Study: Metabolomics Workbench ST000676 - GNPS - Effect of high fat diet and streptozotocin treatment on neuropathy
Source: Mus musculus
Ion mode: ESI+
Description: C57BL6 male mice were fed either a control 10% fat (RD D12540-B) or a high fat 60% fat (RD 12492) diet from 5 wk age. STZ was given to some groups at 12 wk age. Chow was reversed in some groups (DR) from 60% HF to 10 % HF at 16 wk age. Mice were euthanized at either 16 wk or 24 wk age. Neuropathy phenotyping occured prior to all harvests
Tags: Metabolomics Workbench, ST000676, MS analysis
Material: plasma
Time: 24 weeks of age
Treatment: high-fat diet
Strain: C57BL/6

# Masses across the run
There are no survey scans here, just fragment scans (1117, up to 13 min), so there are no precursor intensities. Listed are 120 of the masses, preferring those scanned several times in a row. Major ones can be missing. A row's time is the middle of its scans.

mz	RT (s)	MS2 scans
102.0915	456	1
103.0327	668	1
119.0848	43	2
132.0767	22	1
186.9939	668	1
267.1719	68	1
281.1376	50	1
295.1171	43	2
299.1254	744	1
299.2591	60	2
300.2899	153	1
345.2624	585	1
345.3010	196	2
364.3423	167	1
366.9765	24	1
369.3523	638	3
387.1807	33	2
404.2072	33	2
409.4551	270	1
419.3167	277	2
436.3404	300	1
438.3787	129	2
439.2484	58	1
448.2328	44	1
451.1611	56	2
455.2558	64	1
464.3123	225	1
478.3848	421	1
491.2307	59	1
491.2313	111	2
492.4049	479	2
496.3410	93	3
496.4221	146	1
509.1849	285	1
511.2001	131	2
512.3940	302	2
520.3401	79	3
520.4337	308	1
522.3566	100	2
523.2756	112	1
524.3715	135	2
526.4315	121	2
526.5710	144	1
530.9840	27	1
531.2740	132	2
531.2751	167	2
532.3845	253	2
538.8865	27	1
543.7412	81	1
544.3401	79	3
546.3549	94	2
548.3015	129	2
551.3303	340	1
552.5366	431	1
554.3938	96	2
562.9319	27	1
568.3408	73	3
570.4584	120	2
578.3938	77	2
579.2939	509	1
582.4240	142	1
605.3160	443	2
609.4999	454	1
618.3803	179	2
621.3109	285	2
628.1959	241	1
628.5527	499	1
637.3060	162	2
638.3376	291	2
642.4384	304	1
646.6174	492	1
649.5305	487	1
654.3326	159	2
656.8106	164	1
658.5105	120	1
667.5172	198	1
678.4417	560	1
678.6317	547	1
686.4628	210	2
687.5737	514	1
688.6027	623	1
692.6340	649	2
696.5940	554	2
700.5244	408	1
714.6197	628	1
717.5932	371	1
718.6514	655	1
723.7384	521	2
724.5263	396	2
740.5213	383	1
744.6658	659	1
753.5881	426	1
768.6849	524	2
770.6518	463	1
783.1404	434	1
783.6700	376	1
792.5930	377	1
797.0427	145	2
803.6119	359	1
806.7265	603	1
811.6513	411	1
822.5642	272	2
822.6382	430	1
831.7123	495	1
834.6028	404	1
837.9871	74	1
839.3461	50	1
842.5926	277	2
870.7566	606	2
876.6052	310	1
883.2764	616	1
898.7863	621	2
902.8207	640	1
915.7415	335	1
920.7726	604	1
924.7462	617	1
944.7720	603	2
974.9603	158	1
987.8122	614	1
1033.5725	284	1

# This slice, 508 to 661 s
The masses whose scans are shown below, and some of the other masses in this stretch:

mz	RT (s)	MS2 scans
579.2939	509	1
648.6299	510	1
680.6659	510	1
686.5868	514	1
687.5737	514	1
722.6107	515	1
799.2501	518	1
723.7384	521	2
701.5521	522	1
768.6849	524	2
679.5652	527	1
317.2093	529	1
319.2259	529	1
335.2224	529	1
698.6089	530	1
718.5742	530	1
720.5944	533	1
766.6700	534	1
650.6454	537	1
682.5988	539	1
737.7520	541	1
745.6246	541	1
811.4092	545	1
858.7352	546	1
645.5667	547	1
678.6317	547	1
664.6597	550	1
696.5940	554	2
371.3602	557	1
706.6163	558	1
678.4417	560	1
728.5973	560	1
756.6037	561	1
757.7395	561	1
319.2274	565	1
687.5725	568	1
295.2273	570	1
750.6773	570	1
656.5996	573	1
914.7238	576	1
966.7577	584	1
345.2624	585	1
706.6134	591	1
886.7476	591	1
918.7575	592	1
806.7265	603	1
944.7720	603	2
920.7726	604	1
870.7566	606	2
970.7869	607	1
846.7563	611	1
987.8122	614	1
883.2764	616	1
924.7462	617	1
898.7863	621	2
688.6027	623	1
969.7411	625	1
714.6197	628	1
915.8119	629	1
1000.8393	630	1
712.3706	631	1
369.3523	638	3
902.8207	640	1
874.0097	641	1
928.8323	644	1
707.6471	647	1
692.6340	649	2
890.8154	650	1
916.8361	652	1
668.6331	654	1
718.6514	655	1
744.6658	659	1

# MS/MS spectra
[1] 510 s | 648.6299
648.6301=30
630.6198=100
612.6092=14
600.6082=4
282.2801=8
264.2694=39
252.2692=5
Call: Cer 18:1;O2/24:1, C42H81NO3, [M+H]+; ceramide by its class-specific fragments.
Fragment ions:
648.6301 = C42H82NO3+ (precursor)
630.6198 = C42H80NO2+ loss of H2O
612.6092 = C42H78NO+ loss of 2 H2O
600.6082 = C41H78NO+ loss of CH4O2
282.2801 = C18H36NO+
264.2694 = C18H34N+
252.2692 = C17H34N+

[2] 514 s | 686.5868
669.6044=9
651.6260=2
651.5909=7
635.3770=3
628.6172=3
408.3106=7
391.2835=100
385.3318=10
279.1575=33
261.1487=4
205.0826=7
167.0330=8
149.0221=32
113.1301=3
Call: Appears at about the same time as scan 1, and together they fit one molecule, C42H81NO3, as [M+H]+ there and [M+K]+ here. So this ion is probably C42H81KNO3+.

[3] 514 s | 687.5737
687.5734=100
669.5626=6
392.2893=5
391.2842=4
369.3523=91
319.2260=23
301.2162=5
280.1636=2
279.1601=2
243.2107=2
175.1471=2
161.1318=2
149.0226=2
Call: Likely formula C47H74O3 ([M+H]+, ion C47H75O3+). A better scan would help confirm this. (p = 0.83).
Fragment ions:
687.5734 = C47H75O3+ (precursor)
669.5626 = C47H73O2+ loss of H2O
369.3523 = C27H45+
319.2260 = C20H31O3+
301.2162 = C20H29O2+

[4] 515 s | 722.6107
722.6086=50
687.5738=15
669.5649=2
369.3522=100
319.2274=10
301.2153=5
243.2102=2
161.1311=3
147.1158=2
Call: [M+NH4]+ of CE 20:4;O2, C47H76O4. (p = 0.93).
Fragment ions:
722.6086 = C47H80NO4+ (precursor)
687.5738 = C47H75O3+ loss of H2O + NH3
369.3522 = C27H45+
319.2274 = C20H31O3+
301.2153 = C20H29O2+

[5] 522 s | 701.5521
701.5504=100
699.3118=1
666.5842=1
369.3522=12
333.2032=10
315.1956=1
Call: Best ion formula, uncertain: C47H73O4+. A better scan would help confirm this. (p = 0.89).
Fragment ions:
701.5504 = C47H73O4+ (precursor)
369.3522 = C27H45+
315.1956 = C20H27O3+

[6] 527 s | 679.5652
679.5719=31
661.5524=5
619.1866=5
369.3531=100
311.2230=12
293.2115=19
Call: Ion formula C45H75O4+; adduct and structure open. (p = 0.98). Likely class: Steroids and steroid derivatives.
Fragment ions:
679.5719 = C45H75O4+ (precursor)
661.5524 = C45H73O3+ loss of H2O
369.3531 = C27H45+
311.2230 = C18H31O4+
293.2115 = C18H29O3+

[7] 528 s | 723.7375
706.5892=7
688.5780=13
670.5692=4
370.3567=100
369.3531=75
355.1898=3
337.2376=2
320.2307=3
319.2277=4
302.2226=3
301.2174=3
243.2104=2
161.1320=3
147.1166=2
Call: Candidate ion formulas, none certain: C51H95O+, score 0.70; C46H95N2O3+, score 0.15. If right, neutral C51H94O, [M+H]+.

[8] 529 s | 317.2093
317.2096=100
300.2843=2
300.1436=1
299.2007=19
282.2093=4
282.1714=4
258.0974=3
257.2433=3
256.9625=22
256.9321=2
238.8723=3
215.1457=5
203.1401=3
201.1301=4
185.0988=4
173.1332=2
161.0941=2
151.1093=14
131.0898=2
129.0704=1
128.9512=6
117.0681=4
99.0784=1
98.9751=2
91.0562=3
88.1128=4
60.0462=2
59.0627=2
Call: Best ion formula, uncertain: C20H29O3+. A better scan would help confirm this.

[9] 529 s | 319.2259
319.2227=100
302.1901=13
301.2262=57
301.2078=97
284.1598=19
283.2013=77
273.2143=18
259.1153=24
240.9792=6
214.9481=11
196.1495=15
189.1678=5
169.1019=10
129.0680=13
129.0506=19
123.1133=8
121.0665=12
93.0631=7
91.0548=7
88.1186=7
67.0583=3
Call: Low-mass fragments fit 91.0548 C7H7+.

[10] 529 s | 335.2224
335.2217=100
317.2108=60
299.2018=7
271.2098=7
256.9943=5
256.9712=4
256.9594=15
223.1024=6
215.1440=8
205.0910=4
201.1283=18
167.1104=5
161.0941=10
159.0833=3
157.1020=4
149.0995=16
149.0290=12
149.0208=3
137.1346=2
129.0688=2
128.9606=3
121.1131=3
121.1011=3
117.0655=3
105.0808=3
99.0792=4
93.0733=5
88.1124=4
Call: Likely formula C20H30O4 ([M+H]+, ion C20H31O4+). (p = 0.80).
Fragment ions:
335.2217 = C20H31O4+ (precursor)
317.2108 = C20H29O3+ loss of H2O
299.2018 = C20H27O2+ loss of 2 H2O
215.1440 = C15H19O+
201.1283 = C14H17O+
157.1020 = C12H13+
121.1011 = C9H13+
99.0792 = C6H11O+

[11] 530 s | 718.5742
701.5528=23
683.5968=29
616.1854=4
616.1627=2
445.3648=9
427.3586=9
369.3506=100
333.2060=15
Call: Likely formula C47H72O4 ([M+NH4]+, ion C47H76NO4+). (p = 0.92).
Fragment ions:
701.5528 = C47H73O4+ loss of NH3
445.3648 = C29H49O3+
427.3586 = C29H47O2+
369.3506 = C27H45+
333.2060 = C20H29O4+
Ranked candidates for C47H72O4 [M+NH4]+:
CCCCC1CCC(c2ccc(OC(=O)CCC(=O)OC3CCC4(C)C(=CCC5C4CCC4(C)C(C(C)CCCC(C)C)CCC54)C3)cc2)CC1 (0.15)
CC(C)CCCC(C)C1CCC2C3CC=C4CC(OC(=O)CCCC=CCC5C=CC(=O)C5=CC=CCCCCCO)CCC4(C)C3CCC12C (in silico) (0.05)
none of these (0.80)

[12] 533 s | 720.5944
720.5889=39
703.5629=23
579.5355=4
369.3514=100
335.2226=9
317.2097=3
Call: Tentatively CCCCCC(O)C=CC1C(=O)C=CC1CC=CCCCC(=O)OC1CCC2(C)C(=CCC3C2CCC2(C)C(C(C)CCCC(C)C)CCC32)C1 (C47H74O4, [M+NH4]+). (p = 0.62). Likely class: Steroids and steroid derivatives.
Fragment ions:
720.5889 = C47H78NO4+ (precursor)
703.5629 = C47H75O4+ loss of NH3
369.3514 = C27H45+
335.2226 = C20H31O4+
Ranked candidates for C47H74O4 [M+NH4]+:
CCCCCC(O)C=CC1C(=O)C=CC1CC=CCCCC(=O)OC1CCC2(C)C(=CCC3C2CCC2(C)C(C(C)CCCC(C)C)CCC32)C1 (0.62)
none of these (0.38)

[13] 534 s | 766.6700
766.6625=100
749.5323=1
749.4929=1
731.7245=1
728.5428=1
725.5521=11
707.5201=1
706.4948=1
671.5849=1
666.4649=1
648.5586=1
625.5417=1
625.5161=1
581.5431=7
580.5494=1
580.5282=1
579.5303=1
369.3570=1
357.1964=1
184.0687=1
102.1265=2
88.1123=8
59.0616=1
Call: Low-mass fragments fit 102.1265 C6H16N+, 88.1123 C5H14N+.

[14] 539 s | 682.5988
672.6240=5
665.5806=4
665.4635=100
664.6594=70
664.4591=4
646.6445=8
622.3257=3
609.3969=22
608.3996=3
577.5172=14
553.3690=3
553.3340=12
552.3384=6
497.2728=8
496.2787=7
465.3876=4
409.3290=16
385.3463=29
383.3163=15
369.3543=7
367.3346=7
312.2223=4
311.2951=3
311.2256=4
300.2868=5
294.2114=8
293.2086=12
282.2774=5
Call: Ion formula C41H80NO6+; adduct and structure open.

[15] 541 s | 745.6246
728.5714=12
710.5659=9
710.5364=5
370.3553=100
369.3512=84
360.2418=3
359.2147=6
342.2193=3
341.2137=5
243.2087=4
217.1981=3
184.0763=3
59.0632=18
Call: Best ion formula, uncertain: C42H86N2O6P+. (p = 0.52).
Fragment ions:
369.3512 = C27H45+

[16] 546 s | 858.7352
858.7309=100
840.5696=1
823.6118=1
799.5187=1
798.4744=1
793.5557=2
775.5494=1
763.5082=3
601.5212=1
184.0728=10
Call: Lipid: PC O-42:1 (C50H100NO7P, [M+H]+). Sum composition; the individual chains are not resolved.
Fragment ions:
858.7309 = C50H101NO7P+ (precursor)
184.0728 = C5H15NO4P+

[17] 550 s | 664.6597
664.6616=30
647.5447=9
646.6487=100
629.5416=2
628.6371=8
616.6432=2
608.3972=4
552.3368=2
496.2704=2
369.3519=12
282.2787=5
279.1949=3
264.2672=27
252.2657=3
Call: Likely formula C43H85NO3 ([M+H]+, ion C43H86NO3+). (p = 0.97).
Fragment ions:
664.6616 = C43H86NO3+ (precursor)
646.6487 = C43H84NO2+ loss of H2O
628.6371 = C43H82NO+ loss of 2 H2O
282.2787 = C18H36NO+
264.2672 = C18H34N+

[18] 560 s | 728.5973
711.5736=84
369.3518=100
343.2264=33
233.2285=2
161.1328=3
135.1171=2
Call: Ion formula C47H79NNaO3+; adduct and structure open. This ion alone may not settle the call. (p = 0.97).
Fragment ions:
369.3518 = C27H45+

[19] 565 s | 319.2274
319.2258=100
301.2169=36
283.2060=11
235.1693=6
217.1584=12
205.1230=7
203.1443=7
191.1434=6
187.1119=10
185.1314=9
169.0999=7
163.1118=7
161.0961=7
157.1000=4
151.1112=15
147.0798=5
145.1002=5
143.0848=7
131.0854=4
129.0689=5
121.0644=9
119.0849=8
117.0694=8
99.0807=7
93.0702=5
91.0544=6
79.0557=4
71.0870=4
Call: Ion formula C20H31O3+; adduct and structure open. (p = 1.00).
Fragment ions:
319.2258 = C20H31O3+ (precursor)
301.2169 = C20H29O2+ loss of H2O
283.2060 = C20H27O+ loss of 2 H2O
235.1693 = C15H23O2+ loss of C5H8O
217.1584 = C15H21O+
205.1230 = C13H17O2+
203.1443 = C14H19O+
191.1434 = C13H19O+
187.1119 = C13H15O+
185.1314 = C14H17+
163.1118 = C11H15O+
161.0961 = C11H13O+
157.1000 = C12H13+
151.1112 = C10H15O+
147.0798 = C10H11O+
145.1002 = C11H13+
143.0848 = C11H11+
131.0854 = C10H11+
129.0689 = C10H9+
121.0644 = C8H9O+
119.0849 = C9H11+
117.0694 = C9H9+
99.0807 = C6H11O+
93.0702 = C7H9+
91.0544 = C7H7+

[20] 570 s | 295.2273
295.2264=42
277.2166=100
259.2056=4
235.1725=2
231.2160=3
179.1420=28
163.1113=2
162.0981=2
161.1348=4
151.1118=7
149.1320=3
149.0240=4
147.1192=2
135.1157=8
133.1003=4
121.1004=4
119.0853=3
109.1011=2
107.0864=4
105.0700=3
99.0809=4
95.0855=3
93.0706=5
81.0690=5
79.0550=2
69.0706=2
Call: Ion formula C18H31O3+; adduct and structure open. (p = 1.00).
Fragment ions:
295.2264 = C18H31O3+ (precursor)
277.2166 = C18H29O2+ loss of H2O
259.2056 = C18H27O+ loss of 2 H2O
179.1420 = C12H19O+
151.1118 = C10H15O+
135.1157 = C10H15+
133.1003 = C10H13+
93.0706 = C7H9+
81.0690 = C6H9+

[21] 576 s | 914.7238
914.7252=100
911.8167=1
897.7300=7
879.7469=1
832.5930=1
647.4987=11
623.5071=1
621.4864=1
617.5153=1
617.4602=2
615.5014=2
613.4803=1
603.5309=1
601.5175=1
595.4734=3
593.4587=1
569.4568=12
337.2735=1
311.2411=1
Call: triacylglycerol; TG 56:11; C59H92O6; [M+NH4]+.
Fragment ions:
914.7252 = C59H96NO6+ (precursor)
647.4987 = C43H67O4+
621.4864 = C41H65O4+
617.5153 = C39H69O5+
617.4602 = C41H61O4+
613.4803 = C39H65O5+
603.5309 = C39H71O4+
601.5175 = C39H69O4+
595.4734 = C39H63O4+
569.4568 = C37H61O4+
337.2735 = C21H37O3+

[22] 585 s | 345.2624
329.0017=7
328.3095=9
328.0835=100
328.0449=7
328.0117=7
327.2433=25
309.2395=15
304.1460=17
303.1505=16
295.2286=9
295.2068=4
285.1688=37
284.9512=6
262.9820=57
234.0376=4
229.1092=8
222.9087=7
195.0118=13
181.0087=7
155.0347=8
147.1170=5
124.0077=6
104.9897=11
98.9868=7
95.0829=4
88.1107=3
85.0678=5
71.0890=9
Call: Precursor loses 2 H2O to 309.2395.

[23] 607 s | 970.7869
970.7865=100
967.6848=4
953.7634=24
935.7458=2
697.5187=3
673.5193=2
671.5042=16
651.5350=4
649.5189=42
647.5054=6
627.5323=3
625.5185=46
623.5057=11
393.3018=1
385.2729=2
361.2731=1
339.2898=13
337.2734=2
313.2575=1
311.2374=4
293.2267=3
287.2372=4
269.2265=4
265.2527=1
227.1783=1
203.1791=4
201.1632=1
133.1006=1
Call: Ion formula C63H104NO6+; adduct and structure open. (p = 0.99).
Fragment ions:
970.7865 = C63H104NO6+ (precursor)
953.7634 = C63H101O6+ loss of NH3
935.7458 = C63H99O5+ loss of H2O + NH3
697.5187 = C47H69O4+
673.5193 = C45H69O4+
671.5042 = C45H67O4+
651.5350 = C43H71O4+
649.5189 = C43H69O4+
647.5054 = C43H67O4+
627.5323 = C41H71O4+
625.5185 = C41H69O4+
385.2729 = C25H37O3+
339.2898 = C21H39O3+
337.2734 = C21H37O3+
311.2374 = C22H31O+
293.2267 = C22H29+
287.2372 = C20H31O+
269.2265 = C20H29+
203.1791 = C15H23+

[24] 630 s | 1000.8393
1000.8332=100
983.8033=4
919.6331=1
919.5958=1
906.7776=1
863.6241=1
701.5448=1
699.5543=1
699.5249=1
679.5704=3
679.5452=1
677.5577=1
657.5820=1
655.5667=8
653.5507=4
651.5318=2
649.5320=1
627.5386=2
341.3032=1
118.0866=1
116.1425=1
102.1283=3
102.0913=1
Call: Ion formula C65H110NO6+; adduct and structure open. (p = 0.99).
Fragment ions:
1000.8332 = C65H110NO6+ (precursor)
983.8033 = C65H107O6+ loss of NH3
699.5543 = C44H75O6+
699.5249 = C46H69NO4+•
657.5820 = C43H77O4+
655.5667 = C43H75O4+
653.5507 = C43H73O4+
651.5318 = C43H71O4+
341.3032 = C21H41O3+

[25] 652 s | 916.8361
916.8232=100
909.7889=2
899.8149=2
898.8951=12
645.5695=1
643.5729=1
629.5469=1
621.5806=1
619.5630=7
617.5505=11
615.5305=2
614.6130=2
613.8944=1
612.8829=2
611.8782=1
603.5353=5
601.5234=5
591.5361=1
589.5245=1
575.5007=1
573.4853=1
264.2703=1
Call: Ion formula C58H110NO6+; adduct and structure open. (p = 1.00).
Fragment ions:
916.8232 = C58H110NO6+ (precursor)
629.5469 = C41H73O4+
621.5806 = C40H77O4+
619.5630 = C40H75O4+
617.5505 = C40H73O4+
615.5305 = C40H71O4+
603.5353 = C39H71O4+
591.5361 = C38H71O4+
575.5007 = C37H67O4+
573.4853 = C37H65O4+
264.2703 = C18H34N+

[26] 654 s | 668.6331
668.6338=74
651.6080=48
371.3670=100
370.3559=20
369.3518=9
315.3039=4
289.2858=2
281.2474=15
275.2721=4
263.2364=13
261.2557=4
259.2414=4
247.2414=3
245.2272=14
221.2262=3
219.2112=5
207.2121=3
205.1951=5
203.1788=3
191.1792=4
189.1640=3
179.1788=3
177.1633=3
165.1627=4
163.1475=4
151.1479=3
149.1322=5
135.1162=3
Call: Likely formula C45H78O2 ([M+NH4]+, ion C45H82NO2+). (p = 0.95).
Fragment ions:
668.6338 = C45H82NO2+ (precursor)
651.6080 = C45H79O2+ loss of NH3
371.3670 = C27H47+
369.3518 = C27H45+
281.2474 = C18H33O2+
275.2721 = C20H35+
263.2364 = C18H31O+
259.2414 = C19H31+
245.2272 = C18H29+
219.2112 = C16H27+
205.1951 = C15H25+
149.1322 = C11H17+
Ranked candidates for C45H78O2 [M+NH4]+:
CCCCCC=CCC=CCCCCCCCC(=O)OC1CCC2(C)C(CCC3C2CCC2(C)C(C(C)CCCC(C)C)CCC32)C1 (0.43)
CCCCCC=CCC=CCCCCCCCC(=O)OCC(C)CCCC(C)C1CCC2C3CCC4CCCCC4(C)C3CCC12C (0.11)
CCCCCC=CCC=CCCCCCCCC(=O)OC1CCCC2CCC3C4CCC(C(C)CCCC(C)C)C4(C)CCC3C21C (0.03)
CCC=CCCC=CCCCCCCCCCC(=O)OC1CCC2C(CCC3C2CCC2C(C(C)CCC(CC)C(C)C)CCC23)C1 (0.03)
none of these (0.40)

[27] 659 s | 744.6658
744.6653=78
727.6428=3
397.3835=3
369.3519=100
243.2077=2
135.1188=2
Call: [M+NH4]+ of CE 24:5, C51H82O2 (rule-based lipid annotation).
Fragment ions:
744.6653 = C51H86NO2+ (precursor)
369.3519 = C27H45+

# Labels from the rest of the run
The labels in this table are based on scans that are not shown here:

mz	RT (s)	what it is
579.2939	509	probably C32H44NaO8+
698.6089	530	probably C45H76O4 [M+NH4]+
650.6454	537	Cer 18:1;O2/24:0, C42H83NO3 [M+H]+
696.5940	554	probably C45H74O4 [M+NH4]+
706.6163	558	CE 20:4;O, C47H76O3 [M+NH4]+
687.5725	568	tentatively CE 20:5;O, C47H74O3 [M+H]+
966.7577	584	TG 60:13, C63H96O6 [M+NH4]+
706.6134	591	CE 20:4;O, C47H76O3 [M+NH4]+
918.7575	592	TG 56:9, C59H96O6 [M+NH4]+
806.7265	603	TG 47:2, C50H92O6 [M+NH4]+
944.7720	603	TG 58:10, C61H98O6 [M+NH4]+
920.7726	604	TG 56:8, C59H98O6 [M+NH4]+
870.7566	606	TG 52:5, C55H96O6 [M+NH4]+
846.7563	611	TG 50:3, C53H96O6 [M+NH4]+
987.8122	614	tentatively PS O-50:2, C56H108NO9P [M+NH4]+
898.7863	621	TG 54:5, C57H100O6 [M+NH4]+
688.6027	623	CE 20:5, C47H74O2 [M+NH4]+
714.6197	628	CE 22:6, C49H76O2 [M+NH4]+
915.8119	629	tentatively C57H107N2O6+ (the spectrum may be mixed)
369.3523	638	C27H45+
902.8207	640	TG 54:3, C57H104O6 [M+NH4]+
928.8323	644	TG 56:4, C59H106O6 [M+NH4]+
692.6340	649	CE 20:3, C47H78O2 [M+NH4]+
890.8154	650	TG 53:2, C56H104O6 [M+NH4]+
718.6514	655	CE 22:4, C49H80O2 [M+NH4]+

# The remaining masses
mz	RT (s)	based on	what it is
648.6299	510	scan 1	Cer 18:1;O2/24:1, C42H81NO3 [M+H]+
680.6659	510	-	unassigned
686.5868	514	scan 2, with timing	probably [M+K]+ of the molecule that gives 648.6299 (Cer 18:1;O2/24:1)
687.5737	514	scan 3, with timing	probably [M+H-H2O]+ of the molecule that gives 722.6107 (CE 20:4;O2)
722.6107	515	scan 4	CE 20:4;O2, C47H76O4 [M+NH4]+
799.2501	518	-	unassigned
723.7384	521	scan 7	unassigned
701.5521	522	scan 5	tentatively C47H73O4+
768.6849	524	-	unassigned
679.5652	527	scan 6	C45H75O4+
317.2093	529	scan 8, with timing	probably [M+H-H2O]+ of the molecule that gives 335.2224 (C20H30O4)
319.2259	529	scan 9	unassigned
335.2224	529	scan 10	probably C20H30O4 [M+H]+
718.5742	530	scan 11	probably C47H72O4 [M+NH4]+
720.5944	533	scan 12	tentatively CCCCCC(O)C=CC1C(=O)C=CC1CC=CCCCC(=O)OC1CCC2(C)C(=CCC3C2CCC2(C)C(C(C)CCCC(C)C)CCC32)C1, C47H74O4 [M+NH4]+
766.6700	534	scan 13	unassigned
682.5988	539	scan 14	probably C41H80NO6+
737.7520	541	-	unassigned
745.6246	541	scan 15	tentatively C42H86N2O6P+
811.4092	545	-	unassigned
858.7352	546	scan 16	PC O-42:1, C50H100NO7P [M+H]+
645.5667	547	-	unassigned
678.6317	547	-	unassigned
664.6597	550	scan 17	probably C43H85NO3 [M+H]+
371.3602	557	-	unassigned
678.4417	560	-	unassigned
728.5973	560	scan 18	probably C47H79NNaO3+
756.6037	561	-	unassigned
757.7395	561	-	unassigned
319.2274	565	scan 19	C20H31O3+
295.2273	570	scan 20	C18H31O3+
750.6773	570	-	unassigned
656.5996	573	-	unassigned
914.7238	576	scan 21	TG 56:11, C59H92O6 [M+NH4]+
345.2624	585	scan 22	unassigned
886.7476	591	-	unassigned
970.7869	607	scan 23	C63H104NO6+
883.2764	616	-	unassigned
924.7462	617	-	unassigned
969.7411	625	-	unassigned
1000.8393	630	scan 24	C65H110NO6+
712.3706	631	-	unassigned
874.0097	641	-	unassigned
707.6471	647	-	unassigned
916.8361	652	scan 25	C58H110NO6+
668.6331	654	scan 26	probably C45H78O2 [M+NH4]+
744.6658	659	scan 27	CE 24:5, C51H82O2 [M+NH4]+

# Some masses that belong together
- At 510 s, 2 masses probably come from one molecule, Cer 18:1;O2/24:1 (C42H81NO3): 648.6299 [M+H]+ and 686.5868 [M+K]+.
- At 515 s, 2 masses probably come from one molecule, CE 20:4;O2 (C47H76O4): 722.6107 [M+NH4]+ and 687.5737 [M+H-H2O]+.
- At 529 s, 2 masses probably come from one molecule, C20H30O4: 335.2224 [M+H]+ and 317.2093 [M+H-H2O]+.